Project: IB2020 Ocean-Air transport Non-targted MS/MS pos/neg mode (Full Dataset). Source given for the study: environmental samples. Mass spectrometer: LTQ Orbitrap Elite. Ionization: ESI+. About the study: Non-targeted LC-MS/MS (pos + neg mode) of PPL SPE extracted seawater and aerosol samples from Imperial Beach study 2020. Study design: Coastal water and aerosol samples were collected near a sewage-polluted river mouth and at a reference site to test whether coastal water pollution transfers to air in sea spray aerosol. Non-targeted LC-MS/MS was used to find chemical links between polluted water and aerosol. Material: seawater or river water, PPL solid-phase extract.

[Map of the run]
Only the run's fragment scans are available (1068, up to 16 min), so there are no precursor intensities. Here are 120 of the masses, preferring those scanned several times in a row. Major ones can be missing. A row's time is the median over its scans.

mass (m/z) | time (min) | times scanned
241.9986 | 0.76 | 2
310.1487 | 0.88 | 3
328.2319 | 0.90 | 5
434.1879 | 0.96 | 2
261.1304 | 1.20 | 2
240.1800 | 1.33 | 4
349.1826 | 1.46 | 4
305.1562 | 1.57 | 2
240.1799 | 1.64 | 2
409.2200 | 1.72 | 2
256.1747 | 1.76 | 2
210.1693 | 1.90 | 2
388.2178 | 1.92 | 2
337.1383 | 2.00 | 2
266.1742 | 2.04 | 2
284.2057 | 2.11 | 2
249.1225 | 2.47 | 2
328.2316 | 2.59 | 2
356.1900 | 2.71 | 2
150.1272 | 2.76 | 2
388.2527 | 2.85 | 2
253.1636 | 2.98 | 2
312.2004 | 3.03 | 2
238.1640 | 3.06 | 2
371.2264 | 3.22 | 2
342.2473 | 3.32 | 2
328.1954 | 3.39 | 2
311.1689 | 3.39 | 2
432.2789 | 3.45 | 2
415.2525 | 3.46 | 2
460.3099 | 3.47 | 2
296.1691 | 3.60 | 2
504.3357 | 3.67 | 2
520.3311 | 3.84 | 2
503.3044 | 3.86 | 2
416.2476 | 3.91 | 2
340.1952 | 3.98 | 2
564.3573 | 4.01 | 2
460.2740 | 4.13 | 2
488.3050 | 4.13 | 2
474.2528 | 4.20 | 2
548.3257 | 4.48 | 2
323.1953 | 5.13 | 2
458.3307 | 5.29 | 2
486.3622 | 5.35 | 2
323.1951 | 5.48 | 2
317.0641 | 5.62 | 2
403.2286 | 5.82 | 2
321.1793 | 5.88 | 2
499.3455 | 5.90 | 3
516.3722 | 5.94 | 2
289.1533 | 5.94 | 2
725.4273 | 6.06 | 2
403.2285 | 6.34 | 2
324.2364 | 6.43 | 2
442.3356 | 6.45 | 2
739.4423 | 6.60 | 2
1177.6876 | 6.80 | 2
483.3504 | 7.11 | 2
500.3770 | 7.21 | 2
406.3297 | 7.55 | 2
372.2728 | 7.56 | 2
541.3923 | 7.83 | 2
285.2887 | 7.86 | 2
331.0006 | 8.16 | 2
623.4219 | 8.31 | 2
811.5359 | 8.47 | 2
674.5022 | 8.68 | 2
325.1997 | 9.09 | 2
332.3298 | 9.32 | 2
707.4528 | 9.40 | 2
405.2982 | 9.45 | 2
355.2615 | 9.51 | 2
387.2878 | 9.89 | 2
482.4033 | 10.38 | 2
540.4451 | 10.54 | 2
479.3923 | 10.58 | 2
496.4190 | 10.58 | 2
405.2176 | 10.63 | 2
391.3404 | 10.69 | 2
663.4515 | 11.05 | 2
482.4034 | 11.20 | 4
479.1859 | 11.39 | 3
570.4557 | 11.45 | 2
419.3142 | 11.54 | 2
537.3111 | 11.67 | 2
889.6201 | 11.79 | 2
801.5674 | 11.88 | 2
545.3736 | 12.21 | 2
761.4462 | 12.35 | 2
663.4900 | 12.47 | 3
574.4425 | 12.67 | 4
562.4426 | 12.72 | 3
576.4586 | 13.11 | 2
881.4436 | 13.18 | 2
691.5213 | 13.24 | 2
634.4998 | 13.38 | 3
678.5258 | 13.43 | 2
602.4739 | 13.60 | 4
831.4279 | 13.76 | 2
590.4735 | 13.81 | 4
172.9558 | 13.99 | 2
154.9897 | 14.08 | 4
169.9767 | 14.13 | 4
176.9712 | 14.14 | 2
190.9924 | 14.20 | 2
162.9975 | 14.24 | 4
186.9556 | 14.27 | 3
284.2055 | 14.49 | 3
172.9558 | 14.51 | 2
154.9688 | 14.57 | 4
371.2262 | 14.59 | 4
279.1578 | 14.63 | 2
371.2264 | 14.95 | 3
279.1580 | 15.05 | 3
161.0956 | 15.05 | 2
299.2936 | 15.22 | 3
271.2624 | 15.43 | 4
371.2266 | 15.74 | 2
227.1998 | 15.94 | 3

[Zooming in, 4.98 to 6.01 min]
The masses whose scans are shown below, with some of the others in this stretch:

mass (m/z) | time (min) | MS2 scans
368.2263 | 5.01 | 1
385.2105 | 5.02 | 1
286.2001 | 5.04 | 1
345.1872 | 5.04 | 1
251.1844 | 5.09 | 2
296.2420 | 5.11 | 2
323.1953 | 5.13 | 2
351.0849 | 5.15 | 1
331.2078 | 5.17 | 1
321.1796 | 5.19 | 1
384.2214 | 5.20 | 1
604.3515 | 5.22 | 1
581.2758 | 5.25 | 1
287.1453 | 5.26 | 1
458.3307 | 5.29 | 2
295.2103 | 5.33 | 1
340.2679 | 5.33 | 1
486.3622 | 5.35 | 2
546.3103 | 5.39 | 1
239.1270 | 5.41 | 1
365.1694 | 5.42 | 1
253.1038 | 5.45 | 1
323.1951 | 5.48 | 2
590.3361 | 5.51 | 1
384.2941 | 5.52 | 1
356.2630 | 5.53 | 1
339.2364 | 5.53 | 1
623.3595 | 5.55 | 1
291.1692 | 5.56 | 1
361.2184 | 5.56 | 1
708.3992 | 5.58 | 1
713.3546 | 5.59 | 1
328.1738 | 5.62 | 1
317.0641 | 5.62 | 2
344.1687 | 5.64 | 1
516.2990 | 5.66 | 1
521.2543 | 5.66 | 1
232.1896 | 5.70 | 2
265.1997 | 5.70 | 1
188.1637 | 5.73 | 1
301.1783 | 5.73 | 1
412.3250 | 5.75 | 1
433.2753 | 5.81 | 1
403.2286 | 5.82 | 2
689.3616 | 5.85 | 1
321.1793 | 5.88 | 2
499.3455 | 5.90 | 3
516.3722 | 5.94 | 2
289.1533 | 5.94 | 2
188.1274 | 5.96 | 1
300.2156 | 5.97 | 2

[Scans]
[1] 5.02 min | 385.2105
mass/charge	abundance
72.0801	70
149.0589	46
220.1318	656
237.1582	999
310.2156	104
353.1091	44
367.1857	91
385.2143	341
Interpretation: Ion formula C22H29N2O4+; adduct and structure open. (p = 1.00).
Annotated peaks:
- m/z 72.0801 C4H10N+
- m/z 149.0589 C9H9O2+
- m/z 220.1318 C13H18NO2+
- m/z 237.1582 C13H21N2O2+

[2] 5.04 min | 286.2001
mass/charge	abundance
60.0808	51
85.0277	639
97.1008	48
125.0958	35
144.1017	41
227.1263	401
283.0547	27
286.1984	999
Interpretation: [M+H]+ of CAR 8:1, C15H27NO4 (rule-based lipid annotation). Double-bond position and branching are not determined.
Annotated peaks:
- m/z 60.0808 C3H10N+
- m/z 85.0277 C4H5O2+
- m/z 97.1008 C7H13+
- m/z 125.0958 C8H13O+
- m/z 144.1017 C7H14NO2+
- m/z 227.1263 C12H19O4+ (C3H9N lost)
- m/z 286.1984 C15H28NO4+ precursor

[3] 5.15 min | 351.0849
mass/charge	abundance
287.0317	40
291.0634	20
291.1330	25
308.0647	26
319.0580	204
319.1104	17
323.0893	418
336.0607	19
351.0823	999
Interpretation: Ion formula C20H15O6+; adduct and structure open. (p = 0.99).
Annotated peaks:
- m/z 291.0634 C18H11O4+ (C2H4O2 lost)
- m/z 319.0580 C19H11O5+ (CH4O lost)
- m/z 323.0893 C19H15O5+ (CO lost)
- m/z 351.0823 C20H15O6+ precursor

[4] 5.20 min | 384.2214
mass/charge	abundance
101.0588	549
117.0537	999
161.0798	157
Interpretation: C16H34NO9+; most likely C16H30O9 as [M+NH4]+. No structure assigned. (p = 0.94).
Ranked candidates for C16H30O9 [M+NH4]+:
- 0.10 CCOC(=O)CCOCCOCCOCCOCCOCC(=O)OC
- 0.05 COC(=O)COCCOCCOCCOCCOCCOCC(C)=O (in silico)
- 0.85 other
Annotated peaks:
- m/z 101.0588 C5H9O2+
- m/z 117.0537 C5H9O3+
- m/z 161.0798 C7H13O4+

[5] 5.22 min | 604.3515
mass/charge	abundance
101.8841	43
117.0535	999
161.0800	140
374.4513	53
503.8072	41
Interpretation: Small ions: 117.0535 C5H9O3+. Ranked ion formulas (unconfirmed): C26H54NO14+ 0.37; C30H56NO7P2+ 0.12. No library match.

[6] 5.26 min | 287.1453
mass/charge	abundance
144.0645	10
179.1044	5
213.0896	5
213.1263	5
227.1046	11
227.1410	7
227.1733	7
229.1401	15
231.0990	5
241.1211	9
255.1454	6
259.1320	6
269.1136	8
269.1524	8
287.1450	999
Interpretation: Ion formula C12H24NaO6+; adduct and structure open. Another ion of the same compound would help confirm this.

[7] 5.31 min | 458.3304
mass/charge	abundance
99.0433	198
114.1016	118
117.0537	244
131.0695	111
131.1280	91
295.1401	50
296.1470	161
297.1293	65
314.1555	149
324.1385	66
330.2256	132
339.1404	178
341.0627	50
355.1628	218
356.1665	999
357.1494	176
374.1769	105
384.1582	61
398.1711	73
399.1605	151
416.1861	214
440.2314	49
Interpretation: Tentative composition C21H48NO9+. A better scan would help confirm this.

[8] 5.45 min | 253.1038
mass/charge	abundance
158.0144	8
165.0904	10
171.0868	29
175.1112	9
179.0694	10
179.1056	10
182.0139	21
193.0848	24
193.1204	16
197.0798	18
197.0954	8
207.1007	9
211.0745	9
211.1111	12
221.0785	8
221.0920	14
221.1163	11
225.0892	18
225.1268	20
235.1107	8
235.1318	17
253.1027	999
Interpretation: Tentative composition C11H18NaO5+. A better scan would help confirm this.

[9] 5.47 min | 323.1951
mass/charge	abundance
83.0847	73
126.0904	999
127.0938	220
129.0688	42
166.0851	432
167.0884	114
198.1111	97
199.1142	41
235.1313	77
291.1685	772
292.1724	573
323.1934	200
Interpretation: C17H27N2O4+; most likely C17H26N2O4 as [M+H]+. No structure assigned. (p = 0.72).
Annotated peaks:
- m/z 83.0847 C6H11+
- m/z 126.0904 C7H12NO+
- m/z 129.0688 C10H9+
- m/z 166.0851 C9H12NO2+
- m/z 198.1111 C10H16NO3+
- m/z 235.1313 C14H19O3+ (C3H8N2O lost)
- m/z 291.1685 C16H23N2O3+ (CH4O lost)
- m/z 323.1934 C17H27N2O4+ precursor

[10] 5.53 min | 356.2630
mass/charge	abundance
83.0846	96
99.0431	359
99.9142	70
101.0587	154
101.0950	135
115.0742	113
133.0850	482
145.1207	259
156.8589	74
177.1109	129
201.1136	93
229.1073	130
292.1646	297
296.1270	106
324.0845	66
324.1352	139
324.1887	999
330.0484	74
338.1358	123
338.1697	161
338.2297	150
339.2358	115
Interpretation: Ion formula C16H38NO7+; adduct and structure open. A better scan would help confirm this.

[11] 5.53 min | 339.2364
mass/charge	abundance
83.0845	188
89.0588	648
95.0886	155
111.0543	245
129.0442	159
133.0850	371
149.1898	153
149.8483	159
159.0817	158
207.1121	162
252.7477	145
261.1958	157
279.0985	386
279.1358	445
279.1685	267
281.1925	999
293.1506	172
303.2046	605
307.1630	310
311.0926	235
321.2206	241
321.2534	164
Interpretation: Small ions: 133.0850 C6H13O3+, 129.0442 C8H5N2+, 111.0543 C5H7N2O+, 89.0588 C4H9O2+, 83.0845 C6H11+. No confident formula. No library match.

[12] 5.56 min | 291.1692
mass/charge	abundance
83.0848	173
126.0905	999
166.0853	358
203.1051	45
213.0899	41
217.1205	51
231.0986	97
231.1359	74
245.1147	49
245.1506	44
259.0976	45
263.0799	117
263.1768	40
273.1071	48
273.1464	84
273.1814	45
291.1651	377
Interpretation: Tentative composition C16H23N2O3+. (p = 0.68).
Annotated peaks:
- m/z 83.0848 C6H11+
- m/z 126.0905 C7H12NO+
- m/z 166.0853 C9H12NO2+
- m/z 203.1051 C13H15O2+ (C3H8N2O lost)
- m/z 213.0899 C14H13O2+
- m/z 217.1205 C14H17O2+ (C2H6N2O lost)
- m/z 231.1359 C15H19O2+ (CH4N2O lost)
- m/z 245.1147 C15H17O3+ (CH6N2 lost)
- m/z 291.1651 C16H23N2O3+ precursor

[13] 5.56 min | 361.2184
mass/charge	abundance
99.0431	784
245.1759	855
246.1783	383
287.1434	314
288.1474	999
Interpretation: Ion formula C16H34NaO7+; adduct and structure open. Another ion of the same compound would help confirm this.

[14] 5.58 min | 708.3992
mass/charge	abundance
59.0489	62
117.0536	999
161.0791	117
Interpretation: C30H62NO17+; most likely C30H58O17 as [M+NH4]+. No structure assigned. (p = 0.72). Class: Carboxylic acids and derivatives.
Ranked candidates for C30H58O17 [M+NH4]+:
- 0.36 O=C(O)CCOCCOCCOCCOCCOCCOCCOCCOCCOCCOCCOCCOCCOCCC(=O)O
- 0.64 other
Annotated peaks:
- m/z 59.0489 C3H7O+
- m/z 117.0536 C5H9O3+
- m/z 161.0791 C7H13O4+

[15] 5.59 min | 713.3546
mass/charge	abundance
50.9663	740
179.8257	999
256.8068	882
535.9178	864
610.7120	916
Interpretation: Comes out with scan 14, and together they fit one molecule, C30H58O17, as [M+NH4]+ there and [M+Na]+ here. The ion is then C30H58NaO17+.

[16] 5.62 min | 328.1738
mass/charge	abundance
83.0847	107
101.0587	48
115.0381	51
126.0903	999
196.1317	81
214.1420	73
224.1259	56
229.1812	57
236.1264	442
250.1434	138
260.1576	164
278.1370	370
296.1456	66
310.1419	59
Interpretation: Ion formula C16H26NO6+; adduct and structure open. (p = 0.96).
Annotated peaks:
- m/z 83.0847 C6H11+
- m/z 101.0587 C5H9O2+
- m/z 115.0381 C5H7O3+
- m/z 126.0903 C7H12NO+
- m/z 196.1317 C11H18NO2+
- m/z 214.1420 C11H20NO3+
- m/z 224.1259 C12H18NO3+
- m/z 236.1264 C13H18NO3+ (C3H8O3 lost)
- m/z 278.1370 C15H20NO4+

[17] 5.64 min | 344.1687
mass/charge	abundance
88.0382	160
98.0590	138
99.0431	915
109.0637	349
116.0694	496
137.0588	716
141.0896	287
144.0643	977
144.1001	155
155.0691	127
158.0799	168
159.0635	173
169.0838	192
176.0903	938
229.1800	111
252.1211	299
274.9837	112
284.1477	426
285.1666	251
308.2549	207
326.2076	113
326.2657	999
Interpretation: Losses from the precursor: C2H4O2 to 284.1477, C8H13NO5 to 141.0896. Small ions: 158.0799 C7H12NO3+, 155.0691 C8H11O3+, 144.0643 C6H10NO3+, 116.0694 C5H10NO2+, 109.0637 C7H9O+, 99.0431 C5H7O2+, 88.0382 C3H6NO2+. No confident formula. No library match.

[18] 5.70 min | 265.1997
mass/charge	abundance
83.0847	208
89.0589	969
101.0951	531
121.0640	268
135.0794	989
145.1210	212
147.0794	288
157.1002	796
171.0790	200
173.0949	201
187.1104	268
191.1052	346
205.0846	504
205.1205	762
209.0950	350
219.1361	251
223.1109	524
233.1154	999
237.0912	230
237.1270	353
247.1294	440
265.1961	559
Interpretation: Tentative composition C13H29O5+. A better scan would help confirm this.

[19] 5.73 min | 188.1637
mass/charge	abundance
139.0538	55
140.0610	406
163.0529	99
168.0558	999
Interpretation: Ion formula C10H22NO2+; adduct and structure open. A better scan would help confirm this.

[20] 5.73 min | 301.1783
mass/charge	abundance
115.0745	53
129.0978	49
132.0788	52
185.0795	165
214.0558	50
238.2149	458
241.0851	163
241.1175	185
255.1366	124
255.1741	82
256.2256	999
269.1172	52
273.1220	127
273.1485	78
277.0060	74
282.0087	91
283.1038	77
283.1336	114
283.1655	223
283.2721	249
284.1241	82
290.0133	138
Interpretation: Ion formula C19H25O3+; adduct and structure open. A better scan would help confirm this.

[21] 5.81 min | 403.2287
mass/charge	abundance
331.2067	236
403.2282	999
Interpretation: Tentative composition C18H36NaO8+. (p = 0.87).
Annotated peaks:
- m/z 331.2067 C15H32NaO6+ (C3H4O2 lost)
- m/z 403.2282 C18H36NaO8+ precursor

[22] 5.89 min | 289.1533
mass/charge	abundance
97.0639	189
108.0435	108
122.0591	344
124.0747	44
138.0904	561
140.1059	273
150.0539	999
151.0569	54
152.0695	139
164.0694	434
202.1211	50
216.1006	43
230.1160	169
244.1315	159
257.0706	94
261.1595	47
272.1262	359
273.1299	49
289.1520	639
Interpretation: Ion formula C16H21N2O3+; adduct and structure open. (p = 0.99).
Annotated peaks:
- m/z 97.0639 C6H9O+
- m/z 108.0435 C6H6NO+
- m/z 122.0591 C7H8NO+
- m/z 124.0747 C7H10NO+
- m/z 138.0904 C8H12NO+
- m/z 140.1059 C8H14NO+
- m/z 150.0539 C8H8NO2+
- m/z 152.0695 C8H10NO2+
- m/z 164.0694 C9H10NO2+
- m/z 202.1211 C13H16NO+ (C3H5NO2 lost)
- m/z 216.1006 C13H14NO2+ (C3H7NO lost)
- m/z 230.1160 C14H16NO2+ (C2H5NO lost)
- m/z 244.1315 C15H18NO2+ (CH3NO lost)
- m/z 272.1262 C16H18NO3+ (NH3 lost)
- m/z 289.1520 C16H21N2O3+ precursor

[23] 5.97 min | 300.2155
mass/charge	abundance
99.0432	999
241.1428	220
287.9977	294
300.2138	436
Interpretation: Ion formula C16H30NO4+; adduct and structure open. (p = 0.99).
Annotated peaks:
- m/z 99.0432 C5H7O2+
- m/z 300.2138 C16H30NO4+ precursor

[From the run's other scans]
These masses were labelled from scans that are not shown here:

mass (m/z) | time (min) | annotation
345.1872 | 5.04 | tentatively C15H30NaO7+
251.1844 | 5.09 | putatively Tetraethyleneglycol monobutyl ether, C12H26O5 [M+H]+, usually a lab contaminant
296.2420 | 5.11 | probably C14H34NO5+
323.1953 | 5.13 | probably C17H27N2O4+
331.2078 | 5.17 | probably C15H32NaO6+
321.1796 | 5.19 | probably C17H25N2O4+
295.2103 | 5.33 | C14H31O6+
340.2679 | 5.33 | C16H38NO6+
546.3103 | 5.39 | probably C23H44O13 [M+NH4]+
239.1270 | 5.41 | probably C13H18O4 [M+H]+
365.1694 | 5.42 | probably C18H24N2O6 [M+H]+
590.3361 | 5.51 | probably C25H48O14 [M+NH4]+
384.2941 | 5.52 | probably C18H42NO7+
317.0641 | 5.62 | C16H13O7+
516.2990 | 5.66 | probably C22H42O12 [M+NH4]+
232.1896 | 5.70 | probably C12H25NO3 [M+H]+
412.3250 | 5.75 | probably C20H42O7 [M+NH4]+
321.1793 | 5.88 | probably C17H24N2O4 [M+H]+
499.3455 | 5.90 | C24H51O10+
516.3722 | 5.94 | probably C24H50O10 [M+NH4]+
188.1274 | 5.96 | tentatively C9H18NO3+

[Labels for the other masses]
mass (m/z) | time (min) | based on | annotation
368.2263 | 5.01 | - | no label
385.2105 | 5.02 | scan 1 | C22H29N2O4+
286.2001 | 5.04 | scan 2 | CAR 8:1, C15H27NO4 [M+H]+
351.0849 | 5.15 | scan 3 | C20H15O6+
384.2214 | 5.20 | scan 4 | probably C16H30O9 [M+NH4]+
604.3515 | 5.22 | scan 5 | no label
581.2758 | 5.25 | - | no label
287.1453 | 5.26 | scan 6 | probably C12H24NaO6+
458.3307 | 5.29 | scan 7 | tentatively C21H48NO9+
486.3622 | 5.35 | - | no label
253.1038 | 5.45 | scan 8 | tentatively C11H18NaO5+
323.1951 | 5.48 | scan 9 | probably C17H26N2O4 [M+H]+
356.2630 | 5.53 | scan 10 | probably C16H38NO7+
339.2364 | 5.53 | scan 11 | no label
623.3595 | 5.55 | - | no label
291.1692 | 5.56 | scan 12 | tentatively C16H23N2O3+
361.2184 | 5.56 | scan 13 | probably C16H34NaO7+
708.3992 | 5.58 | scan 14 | probably C30H58O17 [M+NH4]+
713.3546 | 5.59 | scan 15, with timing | probably [M+Na]+ of the molecule that gives 708.3992 (C30H58O17)
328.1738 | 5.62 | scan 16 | C16H26NO6+
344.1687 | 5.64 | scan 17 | no label
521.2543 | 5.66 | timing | probably [M+Na]+ of the molecule that gives 516.2990 (C22H42O12)
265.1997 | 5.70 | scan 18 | tentatively C13H29O5+
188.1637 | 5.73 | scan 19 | probably C10H22NO2+
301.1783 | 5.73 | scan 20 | probably C19H25O3+
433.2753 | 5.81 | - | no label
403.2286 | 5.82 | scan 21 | tentatively C18H36NaO8+
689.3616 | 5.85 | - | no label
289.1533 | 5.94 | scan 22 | C16H21N2O3+
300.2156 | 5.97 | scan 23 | C16H30NO4+

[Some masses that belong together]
- At 5.58 min, 2 masses probably come from one molecule, C30H58O17: 708.3992 [M+NH4]+ and 713.3546 [M+Na]+.
- At 5.66 min, 2 masses probably come from one molecule, C22H42O12: 516.2990 [M+NH4]+ and 521.2543 [M+Na]+.